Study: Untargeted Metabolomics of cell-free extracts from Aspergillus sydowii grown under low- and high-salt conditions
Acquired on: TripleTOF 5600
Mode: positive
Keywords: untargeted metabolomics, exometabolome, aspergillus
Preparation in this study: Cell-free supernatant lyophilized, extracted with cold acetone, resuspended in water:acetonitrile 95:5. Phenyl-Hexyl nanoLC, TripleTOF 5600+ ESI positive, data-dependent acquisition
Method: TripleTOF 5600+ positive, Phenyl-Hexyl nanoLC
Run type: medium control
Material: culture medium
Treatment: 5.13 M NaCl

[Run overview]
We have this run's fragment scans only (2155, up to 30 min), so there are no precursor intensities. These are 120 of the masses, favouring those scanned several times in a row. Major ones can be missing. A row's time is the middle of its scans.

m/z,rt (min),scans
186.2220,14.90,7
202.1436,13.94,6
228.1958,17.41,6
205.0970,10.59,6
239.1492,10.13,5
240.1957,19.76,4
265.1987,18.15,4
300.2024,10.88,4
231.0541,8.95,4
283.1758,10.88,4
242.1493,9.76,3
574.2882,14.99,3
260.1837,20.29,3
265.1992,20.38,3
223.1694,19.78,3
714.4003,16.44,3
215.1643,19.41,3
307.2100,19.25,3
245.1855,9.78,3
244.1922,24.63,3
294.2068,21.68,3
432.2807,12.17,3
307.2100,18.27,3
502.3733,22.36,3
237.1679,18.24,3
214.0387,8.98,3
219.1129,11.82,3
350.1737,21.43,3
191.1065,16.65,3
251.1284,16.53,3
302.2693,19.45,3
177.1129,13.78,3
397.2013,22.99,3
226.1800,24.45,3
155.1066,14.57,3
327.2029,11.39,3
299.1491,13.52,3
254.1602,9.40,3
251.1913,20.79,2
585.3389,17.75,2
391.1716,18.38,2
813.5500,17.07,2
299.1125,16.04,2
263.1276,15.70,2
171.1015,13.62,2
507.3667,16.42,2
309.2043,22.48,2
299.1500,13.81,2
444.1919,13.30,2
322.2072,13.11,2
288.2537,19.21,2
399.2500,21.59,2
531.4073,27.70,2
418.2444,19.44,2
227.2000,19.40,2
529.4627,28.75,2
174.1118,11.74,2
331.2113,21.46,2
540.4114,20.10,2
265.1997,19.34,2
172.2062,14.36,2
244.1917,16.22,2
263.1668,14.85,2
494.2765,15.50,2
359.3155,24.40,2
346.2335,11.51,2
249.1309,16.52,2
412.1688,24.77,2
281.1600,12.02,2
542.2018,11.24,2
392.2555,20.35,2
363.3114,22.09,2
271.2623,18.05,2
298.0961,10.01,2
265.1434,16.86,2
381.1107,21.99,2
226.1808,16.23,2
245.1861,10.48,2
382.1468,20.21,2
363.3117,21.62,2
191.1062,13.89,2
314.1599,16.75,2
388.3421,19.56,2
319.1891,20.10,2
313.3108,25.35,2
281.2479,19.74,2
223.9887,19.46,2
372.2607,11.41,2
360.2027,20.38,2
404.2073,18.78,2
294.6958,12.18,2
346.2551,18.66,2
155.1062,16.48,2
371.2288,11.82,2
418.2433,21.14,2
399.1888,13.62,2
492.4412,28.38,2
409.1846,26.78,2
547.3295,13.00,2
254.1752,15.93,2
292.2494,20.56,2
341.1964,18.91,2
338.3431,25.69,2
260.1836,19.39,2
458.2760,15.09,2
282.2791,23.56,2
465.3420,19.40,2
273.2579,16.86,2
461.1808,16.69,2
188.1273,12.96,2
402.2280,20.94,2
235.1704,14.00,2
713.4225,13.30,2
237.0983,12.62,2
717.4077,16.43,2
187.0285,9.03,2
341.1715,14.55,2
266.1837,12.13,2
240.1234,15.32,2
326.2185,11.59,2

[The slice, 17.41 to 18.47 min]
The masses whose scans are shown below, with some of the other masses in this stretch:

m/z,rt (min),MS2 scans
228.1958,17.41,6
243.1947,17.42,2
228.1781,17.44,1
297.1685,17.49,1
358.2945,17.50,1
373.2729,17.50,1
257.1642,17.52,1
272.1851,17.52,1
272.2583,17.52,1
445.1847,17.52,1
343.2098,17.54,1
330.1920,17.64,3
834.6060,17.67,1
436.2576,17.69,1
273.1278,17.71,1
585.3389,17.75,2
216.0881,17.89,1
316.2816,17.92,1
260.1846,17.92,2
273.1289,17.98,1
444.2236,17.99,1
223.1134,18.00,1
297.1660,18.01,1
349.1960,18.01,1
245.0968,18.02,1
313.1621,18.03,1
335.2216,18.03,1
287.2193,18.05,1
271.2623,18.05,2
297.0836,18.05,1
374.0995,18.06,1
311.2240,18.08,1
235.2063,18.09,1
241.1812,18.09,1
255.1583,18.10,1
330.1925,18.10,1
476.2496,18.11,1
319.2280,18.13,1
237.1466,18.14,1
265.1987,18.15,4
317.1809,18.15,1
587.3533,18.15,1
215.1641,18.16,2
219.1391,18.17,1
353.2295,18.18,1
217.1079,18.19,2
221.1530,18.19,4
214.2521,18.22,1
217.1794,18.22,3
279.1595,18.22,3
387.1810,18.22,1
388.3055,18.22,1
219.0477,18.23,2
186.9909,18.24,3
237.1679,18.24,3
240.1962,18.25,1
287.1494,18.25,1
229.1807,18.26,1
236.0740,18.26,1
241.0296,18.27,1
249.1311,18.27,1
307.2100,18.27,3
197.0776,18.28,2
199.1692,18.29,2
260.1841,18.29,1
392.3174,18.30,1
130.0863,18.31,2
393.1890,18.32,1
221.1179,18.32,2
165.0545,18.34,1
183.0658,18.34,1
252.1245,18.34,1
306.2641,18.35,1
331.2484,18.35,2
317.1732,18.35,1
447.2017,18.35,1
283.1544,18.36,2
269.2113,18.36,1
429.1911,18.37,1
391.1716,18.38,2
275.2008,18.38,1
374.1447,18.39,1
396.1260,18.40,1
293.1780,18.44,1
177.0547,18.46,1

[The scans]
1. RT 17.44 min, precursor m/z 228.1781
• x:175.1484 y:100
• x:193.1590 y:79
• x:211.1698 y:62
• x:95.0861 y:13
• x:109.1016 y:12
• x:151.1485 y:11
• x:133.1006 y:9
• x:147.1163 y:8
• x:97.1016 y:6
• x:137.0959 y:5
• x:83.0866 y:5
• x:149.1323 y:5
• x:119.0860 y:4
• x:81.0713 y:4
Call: Fragments with one fitting formula: 151.1485 C11H19+, 109.1016 C8H13+, 97.1016 C7H13+, 95.0861 C7H11+, 83.0866 C6H11+. No confident formula. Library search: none.

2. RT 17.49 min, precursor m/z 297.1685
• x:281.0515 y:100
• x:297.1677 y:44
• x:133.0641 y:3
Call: Likely siloxane background ion.

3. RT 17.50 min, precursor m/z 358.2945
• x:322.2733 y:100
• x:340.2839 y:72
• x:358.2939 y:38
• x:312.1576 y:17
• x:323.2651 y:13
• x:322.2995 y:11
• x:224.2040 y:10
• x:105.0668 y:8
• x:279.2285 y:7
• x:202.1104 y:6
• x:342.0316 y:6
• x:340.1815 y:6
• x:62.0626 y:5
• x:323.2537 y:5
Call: Best ion formula, uncertain: C20H40NO4+. This ion alone may not settle the call.
Peak assignments:
322.2733 C20H36NO2+ loss of 2 H2O
340.2839 C20H38NO3+ loss of H2O
358.2939 C20H40NO4+ precursor

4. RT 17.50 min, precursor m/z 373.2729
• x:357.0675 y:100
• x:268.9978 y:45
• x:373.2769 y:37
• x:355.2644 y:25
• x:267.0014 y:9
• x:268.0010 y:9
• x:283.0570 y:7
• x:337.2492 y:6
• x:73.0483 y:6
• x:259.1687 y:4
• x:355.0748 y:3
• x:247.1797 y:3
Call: Best ion formula, uncertain: C24H37O3+. Some main peaks are unassigned, so the spectrum may be mixed.

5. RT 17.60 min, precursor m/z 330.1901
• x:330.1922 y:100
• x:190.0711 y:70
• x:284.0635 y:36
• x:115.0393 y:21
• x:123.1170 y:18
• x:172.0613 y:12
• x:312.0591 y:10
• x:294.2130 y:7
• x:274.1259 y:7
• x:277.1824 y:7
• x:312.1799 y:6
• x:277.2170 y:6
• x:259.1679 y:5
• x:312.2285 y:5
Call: Neutral losses: HCl to 294.2130. Fragments with one fitting formula: 123.1170 C9H15+, 115.0393 C5H7O3+. No confident formula. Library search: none.

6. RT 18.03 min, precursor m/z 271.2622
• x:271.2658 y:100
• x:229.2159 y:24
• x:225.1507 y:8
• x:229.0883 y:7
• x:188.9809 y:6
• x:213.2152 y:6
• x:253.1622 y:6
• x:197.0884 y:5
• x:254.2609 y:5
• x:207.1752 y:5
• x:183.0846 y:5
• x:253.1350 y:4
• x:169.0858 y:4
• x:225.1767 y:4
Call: Best ion formula, uncertain: C17H35O2+.

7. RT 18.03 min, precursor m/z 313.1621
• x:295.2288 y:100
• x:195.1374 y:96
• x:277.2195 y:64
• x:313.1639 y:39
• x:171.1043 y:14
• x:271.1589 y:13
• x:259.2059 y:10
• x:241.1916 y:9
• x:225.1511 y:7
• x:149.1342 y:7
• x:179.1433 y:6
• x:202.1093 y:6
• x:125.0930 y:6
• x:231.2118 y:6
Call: Best ion formula, uncertain: C14H26NaO6+. This spectrum alone may not be enough to confirm it. Some main peaks are unassigned, so the spectrum may be mixed.

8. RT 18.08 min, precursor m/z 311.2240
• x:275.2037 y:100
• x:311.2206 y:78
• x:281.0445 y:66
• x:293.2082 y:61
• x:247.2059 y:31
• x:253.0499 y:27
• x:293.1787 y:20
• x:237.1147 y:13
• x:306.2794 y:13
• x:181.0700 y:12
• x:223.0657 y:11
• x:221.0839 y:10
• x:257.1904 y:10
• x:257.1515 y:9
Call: Composition C18H31O4+; not identified further. This scan alone may not settle the call.

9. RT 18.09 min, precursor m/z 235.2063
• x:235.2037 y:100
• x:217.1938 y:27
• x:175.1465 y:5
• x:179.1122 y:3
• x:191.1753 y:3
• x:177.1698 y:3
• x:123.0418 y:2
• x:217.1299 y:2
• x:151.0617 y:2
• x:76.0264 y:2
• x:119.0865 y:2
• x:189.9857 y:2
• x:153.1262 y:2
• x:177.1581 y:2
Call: Fragments with one fitting formula: 119.0865 C9H11+. No confident formula. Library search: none.

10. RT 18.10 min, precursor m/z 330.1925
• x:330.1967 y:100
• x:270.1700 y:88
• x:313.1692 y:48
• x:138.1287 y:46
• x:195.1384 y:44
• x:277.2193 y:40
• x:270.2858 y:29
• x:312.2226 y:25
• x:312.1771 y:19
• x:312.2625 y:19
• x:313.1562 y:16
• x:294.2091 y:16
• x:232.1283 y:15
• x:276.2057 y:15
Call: Fragments with one fitting formula: 138.1287 C9H16N+. No confident formula. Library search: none.

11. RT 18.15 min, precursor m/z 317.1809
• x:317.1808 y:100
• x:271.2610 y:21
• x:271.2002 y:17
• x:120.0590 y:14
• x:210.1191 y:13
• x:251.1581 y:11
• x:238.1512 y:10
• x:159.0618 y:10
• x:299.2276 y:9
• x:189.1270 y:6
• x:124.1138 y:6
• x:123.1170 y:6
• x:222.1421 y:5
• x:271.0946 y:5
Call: Fragments with one fitting formula: 124.1138 C8H14N+. No confident formula. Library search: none.

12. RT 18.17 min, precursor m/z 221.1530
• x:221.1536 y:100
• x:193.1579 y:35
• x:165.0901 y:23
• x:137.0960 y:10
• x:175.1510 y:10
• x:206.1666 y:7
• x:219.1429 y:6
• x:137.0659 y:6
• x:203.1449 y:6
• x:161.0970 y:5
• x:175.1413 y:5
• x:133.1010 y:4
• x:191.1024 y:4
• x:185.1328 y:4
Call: Composition C14H21O2+; not identified further. This scan alone may not settle the call.

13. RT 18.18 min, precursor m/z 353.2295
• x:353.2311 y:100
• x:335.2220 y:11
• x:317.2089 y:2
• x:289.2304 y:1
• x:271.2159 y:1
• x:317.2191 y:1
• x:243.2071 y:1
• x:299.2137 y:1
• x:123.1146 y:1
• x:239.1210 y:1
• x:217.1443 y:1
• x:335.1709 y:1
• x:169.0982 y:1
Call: Best ion formula, uncertain: C18H34NaO5+.
Peak assignments:
217.1443 C11H21O4+
335.2220 C18H32NaO4+ loss of H2O
353.2311 C18H34NaO5+ precursor

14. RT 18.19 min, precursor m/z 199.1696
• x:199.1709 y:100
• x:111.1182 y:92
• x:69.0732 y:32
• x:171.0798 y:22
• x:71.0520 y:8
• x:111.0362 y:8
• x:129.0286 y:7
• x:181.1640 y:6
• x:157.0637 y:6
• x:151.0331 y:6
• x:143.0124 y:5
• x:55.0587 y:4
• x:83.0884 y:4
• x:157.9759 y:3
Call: Likely formula C12H22O2 ([M+H]+, ion C12H23O2+). This scan alone may not settle the call.
Peak assignments:
111.1182 C8H15+ loss of C4H8O2
199.1709 C12H23O2+ precursor
Ranked candidates:
11% 1-Octen-3-yl butyrate, C=CC(CCCCC)OC(=O)CCC as [M+H]+
3% CC(C)C(=O)OCC(C)(C)C(O)C(C)C as [M+H-H2O]+
86% none of these

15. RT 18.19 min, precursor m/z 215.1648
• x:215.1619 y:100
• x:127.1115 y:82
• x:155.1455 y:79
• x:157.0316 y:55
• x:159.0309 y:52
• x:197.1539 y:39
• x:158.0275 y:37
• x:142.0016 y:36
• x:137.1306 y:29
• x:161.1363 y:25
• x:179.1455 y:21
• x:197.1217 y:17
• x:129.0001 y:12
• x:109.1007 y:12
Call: Neutral losses: H2O to 197.1539, 2 H2O to 179.1455. No confident formula. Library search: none.

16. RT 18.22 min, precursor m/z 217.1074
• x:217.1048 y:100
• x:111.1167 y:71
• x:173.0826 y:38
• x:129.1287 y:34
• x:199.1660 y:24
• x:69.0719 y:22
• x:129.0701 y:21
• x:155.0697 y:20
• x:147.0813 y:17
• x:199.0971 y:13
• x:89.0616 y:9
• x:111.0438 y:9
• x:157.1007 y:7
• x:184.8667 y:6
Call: Best ion formula, uncertain: C10H17O5+. This spectrum alone may not be enough to confirm it.
Peak assignments:
111.0438 C6H7O2+
111.1167 C8H15+
129.1287 C8H17O+ loss of C2O4
173.0826 C8H13O4+ loss of C2H4O
199.0971 C10H15O4+ loss of H2O
Ranked candidates:
23% Lactone G (AA-DEG), O=C1CCCCC(=O)OCCOCCO1 as [M+H]+
7% bis(2-hydroxyethyl) hexanedioate, O=C(CCCCC(=O)OCCO)OCCO as [M+H-H2O]+
3% 6-[2-(2-hydroxyethoxy)ethoxy]-6-oxohexanoic acid, O=C(O)CCCCC(=O)OCCOCCO as [M+H-H2O]+
67% none of these

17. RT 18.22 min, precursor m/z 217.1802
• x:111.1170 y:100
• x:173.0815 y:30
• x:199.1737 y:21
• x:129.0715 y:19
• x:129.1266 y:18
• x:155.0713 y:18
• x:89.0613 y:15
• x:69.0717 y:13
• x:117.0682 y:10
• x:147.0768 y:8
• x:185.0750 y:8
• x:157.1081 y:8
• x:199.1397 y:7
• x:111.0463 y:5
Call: Best ion formula, uncertain: C12H25O3+. This ion alone may not settle the call.

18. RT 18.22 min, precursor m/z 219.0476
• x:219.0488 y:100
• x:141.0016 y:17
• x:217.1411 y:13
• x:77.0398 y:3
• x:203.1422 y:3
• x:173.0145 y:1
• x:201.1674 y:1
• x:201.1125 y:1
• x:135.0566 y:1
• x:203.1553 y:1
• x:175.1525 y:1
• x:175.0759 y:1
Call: Likely Diphenylsulfone, O=S(=O)(c1ccccc1)c1ccccc1 (C12H10O2S, [M+H]+).
Peak assignments:
77.0398 C6H5+ phenyl
141.0016 C6H5O2S+ loss of C6H6
219.0488 C12H11O2S+ precursor
Ranked candidates for C12H10O2S [M+H]+:
89% Diphenylsulfone, O=S(=O)(c1ccccc1)c1ccccc1
3% 3,3-diphenyldioxathiirane, c1ccc(S2(c3ccccc3)OO2)cc1
8% none of these

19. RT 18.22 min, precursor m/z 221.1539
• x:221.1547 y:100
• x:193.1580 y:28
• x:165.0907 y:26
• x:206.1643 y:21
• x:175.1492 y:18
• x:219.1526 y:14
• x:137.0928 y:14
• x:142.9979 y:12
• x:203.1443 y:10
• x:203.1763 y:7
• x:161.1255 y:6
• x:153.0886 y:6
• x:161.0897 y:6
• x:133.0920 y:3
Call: Composition C14H21O2+; not identified further. This scan alone may not settle the call.

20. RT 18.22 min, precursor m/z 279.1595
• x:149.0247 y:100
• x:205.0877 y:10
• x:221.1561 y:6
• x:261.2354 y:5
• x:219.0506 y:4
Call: Tentatively Dibutyl phthalate, CCCCOC(=O)c1ccccc1C(=O)OCCCC or a related isomer (C16H22O4, [M+H]+).
Peak assignments:
149.0247 C8H5O3+
205.0877 C12H13O3+ loss of C4H10O
221.1561 C14H21O2+ loss of C2H2O2
Ranked candidates for C16H22O4 [M+H]+:
43% Dibutyl phthalate, CCCCOC(=O)c1ccccc1C(=O)OCCCC
14% Butyl isobutyl phthalate, CCCCOC(=O)c1ccccc1C(=O)OCC(C)C
4% Octyl hydrogen phthalate, CCCCCCCCOC(=O)c1ccccc1C(=O)O
39% none of these

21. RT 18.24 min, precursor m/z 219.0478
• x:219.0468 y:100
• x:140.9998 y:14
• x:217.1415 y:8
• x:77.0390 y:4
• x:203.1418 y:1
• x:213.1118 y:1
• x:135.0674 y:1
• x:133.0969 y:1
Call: Composition C12H11O2S+; not identified further. This ion alone may not settle the call.

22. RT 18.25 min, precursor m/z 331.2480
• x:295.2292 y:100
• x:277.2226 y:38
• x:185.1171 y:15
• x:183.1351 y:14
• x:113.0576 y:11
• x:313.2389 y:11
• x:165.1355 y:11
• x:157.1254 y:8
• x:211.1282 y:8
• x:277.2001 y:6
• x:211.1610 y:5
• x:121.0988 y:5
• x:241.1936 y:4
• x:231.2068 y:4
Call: Likely formula C18H34O5 ([M+H]+, ion C18H35O5+). This scan alone may not settle the call.
Peak assignments:
185.1171 C10H17O3+
277.2001 C14H29O5+ loss of C4H6
295.2292 C18H31O3+ loss of 2 H2O
313.2389 C18H33O4+ loss of H2O

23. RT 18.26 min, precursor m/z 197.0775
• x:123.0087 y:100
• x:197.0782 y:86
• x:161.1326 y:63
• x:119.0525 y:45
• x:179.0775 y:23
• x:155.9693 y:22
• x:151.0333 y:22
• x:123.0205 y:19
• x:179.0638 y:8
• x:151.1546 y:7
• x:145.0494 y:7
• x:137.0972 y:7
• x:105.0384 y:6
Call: No confident formula. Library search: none.

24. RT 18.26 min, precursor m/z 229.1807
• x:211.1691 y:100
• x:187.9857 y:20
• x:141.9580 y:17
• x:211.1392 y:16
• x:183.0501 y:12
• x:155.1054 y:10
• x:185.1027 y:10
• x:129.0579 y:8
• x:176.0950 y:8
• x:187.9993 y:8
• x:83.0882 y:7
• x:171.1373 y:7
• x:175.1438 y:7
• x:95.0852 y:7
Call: Best ion formula, uncertain: C13H25O3+. This scan alone may not settle the call.
Peak assignments:
95.0852 C7H11+
211.1691 C13H23O2+ loss of H2O

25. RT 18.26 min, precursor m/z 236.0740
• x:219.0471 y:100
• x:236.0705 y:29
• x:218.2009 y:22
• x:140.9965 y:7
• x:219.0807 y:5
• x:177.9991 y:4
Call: Appears at about the same time as scan 18, and the two masses fit one molecule, C12H10O2S, as [M+H]+ there and [M+NH4]+ here. Likely Diphenylsulfone, O=S(=O)(c1ccccc1)c1ccccc1 (C12H10O2S, [M+NH4]+). This scan alone may not settle the call.
Peak assignments:
219.0471 C12H11O2S+ loss of NH3
Ranked candidates for C12H10O2S [M+NH4]+:
73% Diphenylsulfone, O=S(=O)(c1ccccc1)c1ccccc1
27% none of these

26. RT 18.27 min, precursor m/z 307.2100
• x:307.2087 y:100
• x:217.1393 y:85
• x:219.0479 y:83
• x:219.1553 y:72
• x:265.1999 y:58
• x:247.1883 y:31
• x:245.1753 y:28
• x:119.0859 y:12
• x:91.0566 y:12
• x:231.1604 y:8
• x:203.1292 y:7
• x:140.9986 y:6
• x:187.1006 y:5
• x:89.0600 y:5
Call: Neutral losses: C2H2O to 265.1999, C2H4O2 to 247.1883. Fragments with one fitting formula: 119.0859 C9H11+, 89.0600 C4H9O2+. No confident formula. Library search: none.

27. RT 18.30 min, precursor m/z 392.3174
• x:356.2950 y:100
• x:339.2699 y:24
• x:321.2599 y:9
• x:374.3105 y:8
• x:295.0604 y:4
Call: Candidate ion formulas, none certain: C24H42NO3+ 0.92. If right, neutral C24H41NO3, [M+H]+. Under C24H42NO3+: fragment formulas: 356.2950 C24H38NO+, 339.2699 C24H35O+, 321.2599 C24H33+. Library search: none.

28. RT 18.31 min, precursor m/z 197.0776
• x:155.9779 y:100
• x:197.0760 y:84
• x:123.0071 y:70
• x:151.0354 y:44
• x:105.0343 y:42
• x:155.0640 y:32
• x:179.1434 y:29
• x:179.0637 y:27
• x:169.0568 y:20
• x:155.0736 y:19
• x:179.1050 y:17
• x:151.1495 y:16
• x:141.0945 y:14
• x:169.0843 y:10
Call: Best ion formula, uncertain: C8H14NaO4+. This spectrum alone may not be enough to confirm it.

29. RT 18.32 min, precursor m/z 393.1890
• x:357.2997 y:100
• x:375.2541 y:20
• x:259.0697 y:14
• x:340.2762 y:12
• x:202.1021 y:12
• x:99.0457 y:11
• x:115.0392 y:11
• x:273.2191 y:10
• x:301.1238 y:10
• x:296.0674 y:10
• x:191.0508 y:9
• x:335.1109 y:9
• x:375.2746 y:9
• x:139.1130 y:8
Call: Fragments with one fitting formula: 139.1130 C9H15O+, 115.0392 C5H7O3+. No confident formula. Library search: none.

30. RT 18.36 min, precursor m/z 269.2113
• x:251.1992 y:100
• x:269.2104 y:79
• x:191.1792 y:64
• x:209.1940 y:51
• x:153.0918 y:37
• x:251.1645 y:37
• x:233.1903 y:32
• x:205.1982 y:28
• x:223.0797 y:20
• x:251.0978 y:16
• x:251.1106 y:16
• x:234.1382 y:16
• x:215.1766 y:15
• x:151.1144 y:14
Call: Composition C16H29O3+; not identified further.

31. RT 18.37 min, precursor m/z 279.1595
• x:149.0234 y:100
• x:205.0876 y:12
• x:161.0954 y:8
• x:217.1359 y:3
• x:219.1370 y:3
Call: Tentatively Dibutyl phthalate, CCCCOC(=O)c1ccccc1C(=O)OCCCC or a related isomer (C16H22O4, [M+H]+).
Peak assignments:
149.0234 C8H5O3+
205.0876 C12H13O3+ loss of C4H10O

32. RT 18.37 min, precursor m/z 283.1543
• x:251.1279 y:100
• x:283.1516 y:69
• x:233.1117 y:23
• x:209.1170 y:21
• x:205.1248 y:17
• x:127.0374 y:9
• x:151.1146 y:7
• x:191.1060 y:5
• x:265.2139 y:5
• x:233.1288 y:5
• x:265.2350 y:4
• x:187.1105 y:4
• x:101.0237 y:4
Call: Neutral losses: CH4O to 251.1279. Candidate ion formulas, none certain: C15H23O5+ 0.40. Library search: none.

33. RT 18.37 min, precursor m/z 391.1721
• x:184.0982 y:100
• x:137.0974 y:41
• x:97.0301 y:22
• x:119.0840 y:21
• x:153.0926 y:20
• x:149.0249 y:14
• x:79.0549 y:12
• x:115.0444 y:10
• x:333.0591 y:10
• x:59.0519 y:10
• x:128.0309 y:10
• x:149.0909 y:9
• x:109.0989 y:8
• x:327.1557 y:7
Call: Fragments with one fitting formula: 153.0926 C9H13O2+, 137.0974 C9H13O+, 79.0549 C6H7+. No confident formula. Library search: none.

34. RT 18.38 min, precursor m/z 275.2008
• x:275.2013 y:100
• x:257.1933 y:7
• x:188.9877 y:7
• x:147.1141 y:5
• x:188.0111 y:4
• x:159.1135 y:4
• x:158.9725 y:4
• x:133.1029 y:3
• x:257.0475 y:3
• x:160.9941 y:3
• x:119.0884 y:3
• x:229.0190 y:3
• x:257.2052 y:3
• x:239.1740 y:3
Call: Composition C18H27O2+; not identified further.

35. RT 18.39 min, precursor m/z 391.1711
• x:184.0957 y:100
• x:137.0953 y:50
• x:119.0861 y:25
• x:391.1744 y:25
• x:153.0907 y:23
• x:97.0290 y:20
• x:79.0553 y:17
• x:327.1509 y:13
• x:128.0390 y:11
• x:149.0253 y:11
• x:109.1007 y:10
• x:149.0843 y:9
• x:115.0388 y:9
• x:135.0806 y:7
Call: Fragments with one fitting formula: 119.0861 C9H11+, 79.0553 C6H7+. No confident formula. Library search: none.

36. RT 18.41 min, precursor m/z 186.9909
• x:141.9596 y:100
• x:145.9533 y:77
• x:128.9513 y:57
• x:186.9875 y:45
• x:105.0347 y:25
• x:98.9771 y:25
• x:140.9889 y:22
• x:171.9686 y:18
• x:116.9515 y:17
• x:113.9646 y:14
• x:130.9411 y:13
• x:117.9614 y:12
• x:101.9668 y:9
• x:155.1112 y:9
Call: Likely inorganic or metal-containing ion.

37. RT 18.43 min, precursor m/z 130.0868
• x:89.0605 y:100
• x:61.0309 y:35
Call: Best ion formula, uncertain: C6H12NO2+.
Peak assignments:
89.0605 C4H9O2+ loss of C2H3N

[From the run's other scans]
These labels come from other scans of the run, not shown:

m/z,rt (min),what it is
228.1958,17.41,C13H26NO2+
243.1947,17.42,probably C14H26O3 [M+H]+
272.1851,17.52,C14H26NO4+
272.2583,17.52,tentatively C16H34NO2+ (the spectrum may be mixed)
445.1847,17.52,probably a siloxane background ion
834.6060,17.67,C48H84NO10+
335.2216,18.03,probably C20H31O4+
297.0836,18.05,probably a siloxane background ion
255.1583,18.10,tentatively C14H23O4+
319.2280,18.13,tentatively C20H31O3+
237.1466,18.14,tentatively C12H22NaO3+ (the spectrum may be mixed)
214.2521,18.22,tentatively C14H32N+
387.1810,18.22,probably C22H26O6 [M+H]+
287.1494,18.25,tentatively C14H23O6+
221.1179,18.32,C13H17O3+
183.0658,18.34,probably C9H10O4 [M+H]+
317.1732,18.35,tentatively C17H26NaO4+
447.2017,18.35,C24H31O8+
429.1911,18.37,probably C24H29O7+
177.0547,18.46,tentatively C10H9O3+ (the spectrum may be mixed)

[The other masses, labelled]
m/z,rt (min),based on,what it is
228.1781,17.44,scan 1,unknown
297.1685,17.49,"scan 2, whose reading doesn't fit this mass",unknown
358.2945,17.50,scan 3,tentatively C20H40NO4+
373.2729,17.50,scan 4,tentatively C24H37O3+ (the spectrum may be mixed)
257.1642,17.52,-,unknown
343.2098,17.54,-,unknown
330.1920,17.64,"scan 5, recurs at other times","unknown (perhaps background, or a peak's tail)"
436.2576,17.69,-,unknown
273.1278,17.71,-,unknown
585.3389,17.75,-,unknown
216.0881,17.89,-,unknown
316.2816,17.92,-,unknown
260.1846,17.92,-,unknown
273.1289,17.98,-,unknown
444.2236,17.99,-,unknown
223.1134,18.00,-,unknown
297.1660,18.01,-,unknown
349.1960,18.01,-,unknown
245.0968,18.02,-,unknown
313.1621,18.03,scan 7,tentatively C14H26NaO6+ (the spectrum may be mixed)
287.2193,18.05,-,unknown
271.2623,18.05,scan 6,tentatively C17H35O2+
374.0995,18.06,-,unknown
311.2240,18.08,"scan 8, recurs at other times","probably C18H31O4+ (perhaps background, or a peak's tail)"
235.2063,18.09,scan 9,unknown
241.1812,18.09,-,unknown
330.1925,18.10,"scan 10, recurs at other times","unknown (perhaps background, or a peak's tail)"
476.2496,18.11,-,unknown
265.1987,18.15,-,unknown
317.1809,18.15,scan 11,unknown
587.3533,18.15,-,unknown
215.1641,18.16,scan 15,unknown
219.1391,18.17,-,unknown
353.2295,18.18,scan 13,tentatively C18H34NaO5+
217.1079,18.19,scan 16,tentatively C10H17O5+
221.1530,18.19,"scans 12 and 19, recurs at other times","probably C14H21O2+ (perhaps background, or a peak's tail)"
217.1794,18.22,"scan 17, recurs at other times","tentatively C12H25O3+ (perhaps background, or a peak's tail)"
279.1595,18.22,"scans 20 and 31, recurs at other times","tentatively Dibutyl phthalate or an isomer, C16H22O4 [M+H]+, usually a lab contaminant (perhaps background, or a peak's tail)"
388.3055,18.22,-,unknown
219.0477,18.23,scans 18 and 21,"likely Diphenylsulfone, C12H10O2S [M+H]+, usually a lab contaminant"
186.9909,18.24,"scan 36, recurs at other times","probably an inorganic or metal-containing ion (perhaps background, or a peak's tail)"
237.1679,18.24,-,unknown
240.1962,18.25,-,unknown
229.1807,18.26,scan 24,tentatively C13H25O3+
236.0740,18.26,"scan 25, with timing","probably [M+NH4]+ of the molecule that gives 219.0477 (likely Diphenylsulfone), usually a lab contaminant"
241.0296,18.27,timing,"probably [M+Na]+ of the molecule that gives 219.0477 (likely Diphenylsulfone), usually a lab contaminant"
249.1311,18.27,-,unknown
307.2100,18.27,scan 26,unknown
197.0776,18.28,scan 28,tentatively C8H14NaO4+
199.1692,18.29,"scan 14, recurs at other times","probably C12H22O2 [M+H]+ (perhaps background, or a peak's tail)"
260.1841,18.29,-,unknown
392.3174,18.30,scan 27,unknown
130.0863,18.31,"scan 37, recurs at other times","tentatively C6H12NO2+ (perhaps background, or a peak's tail)"
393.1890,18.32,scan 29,unknown
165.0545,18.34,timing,probably [M+H-H2O]+ of the molecule that gives 183.0658 (C9H10O4)
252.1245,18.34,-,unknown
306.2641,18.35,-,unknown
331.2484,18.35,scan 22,probably C18H34O5 [M+H]+
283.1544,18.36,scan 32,unknown
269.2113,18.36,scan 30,probably C16H29O3+
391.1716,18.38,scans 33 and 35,unknown
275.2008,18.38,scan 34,probably C18H27O2+
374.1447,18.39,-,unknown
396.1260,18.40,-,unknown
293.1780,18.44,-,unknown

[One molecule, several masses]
- At 18.23 min, 3 masses probably come from one molecule, likely Diphenylsulfone (C12H10O2S), usually a lab contaminant: 219.0477 [M+H]+, 241.0296 [M+Na]+ and 236.0740 [M+NH4]+.
- At 18.34 min, 2 masses probably come from one molecule, C9H10O4: 183.0658 [M+H]+ and 165.0545 [M+H-H2O]+.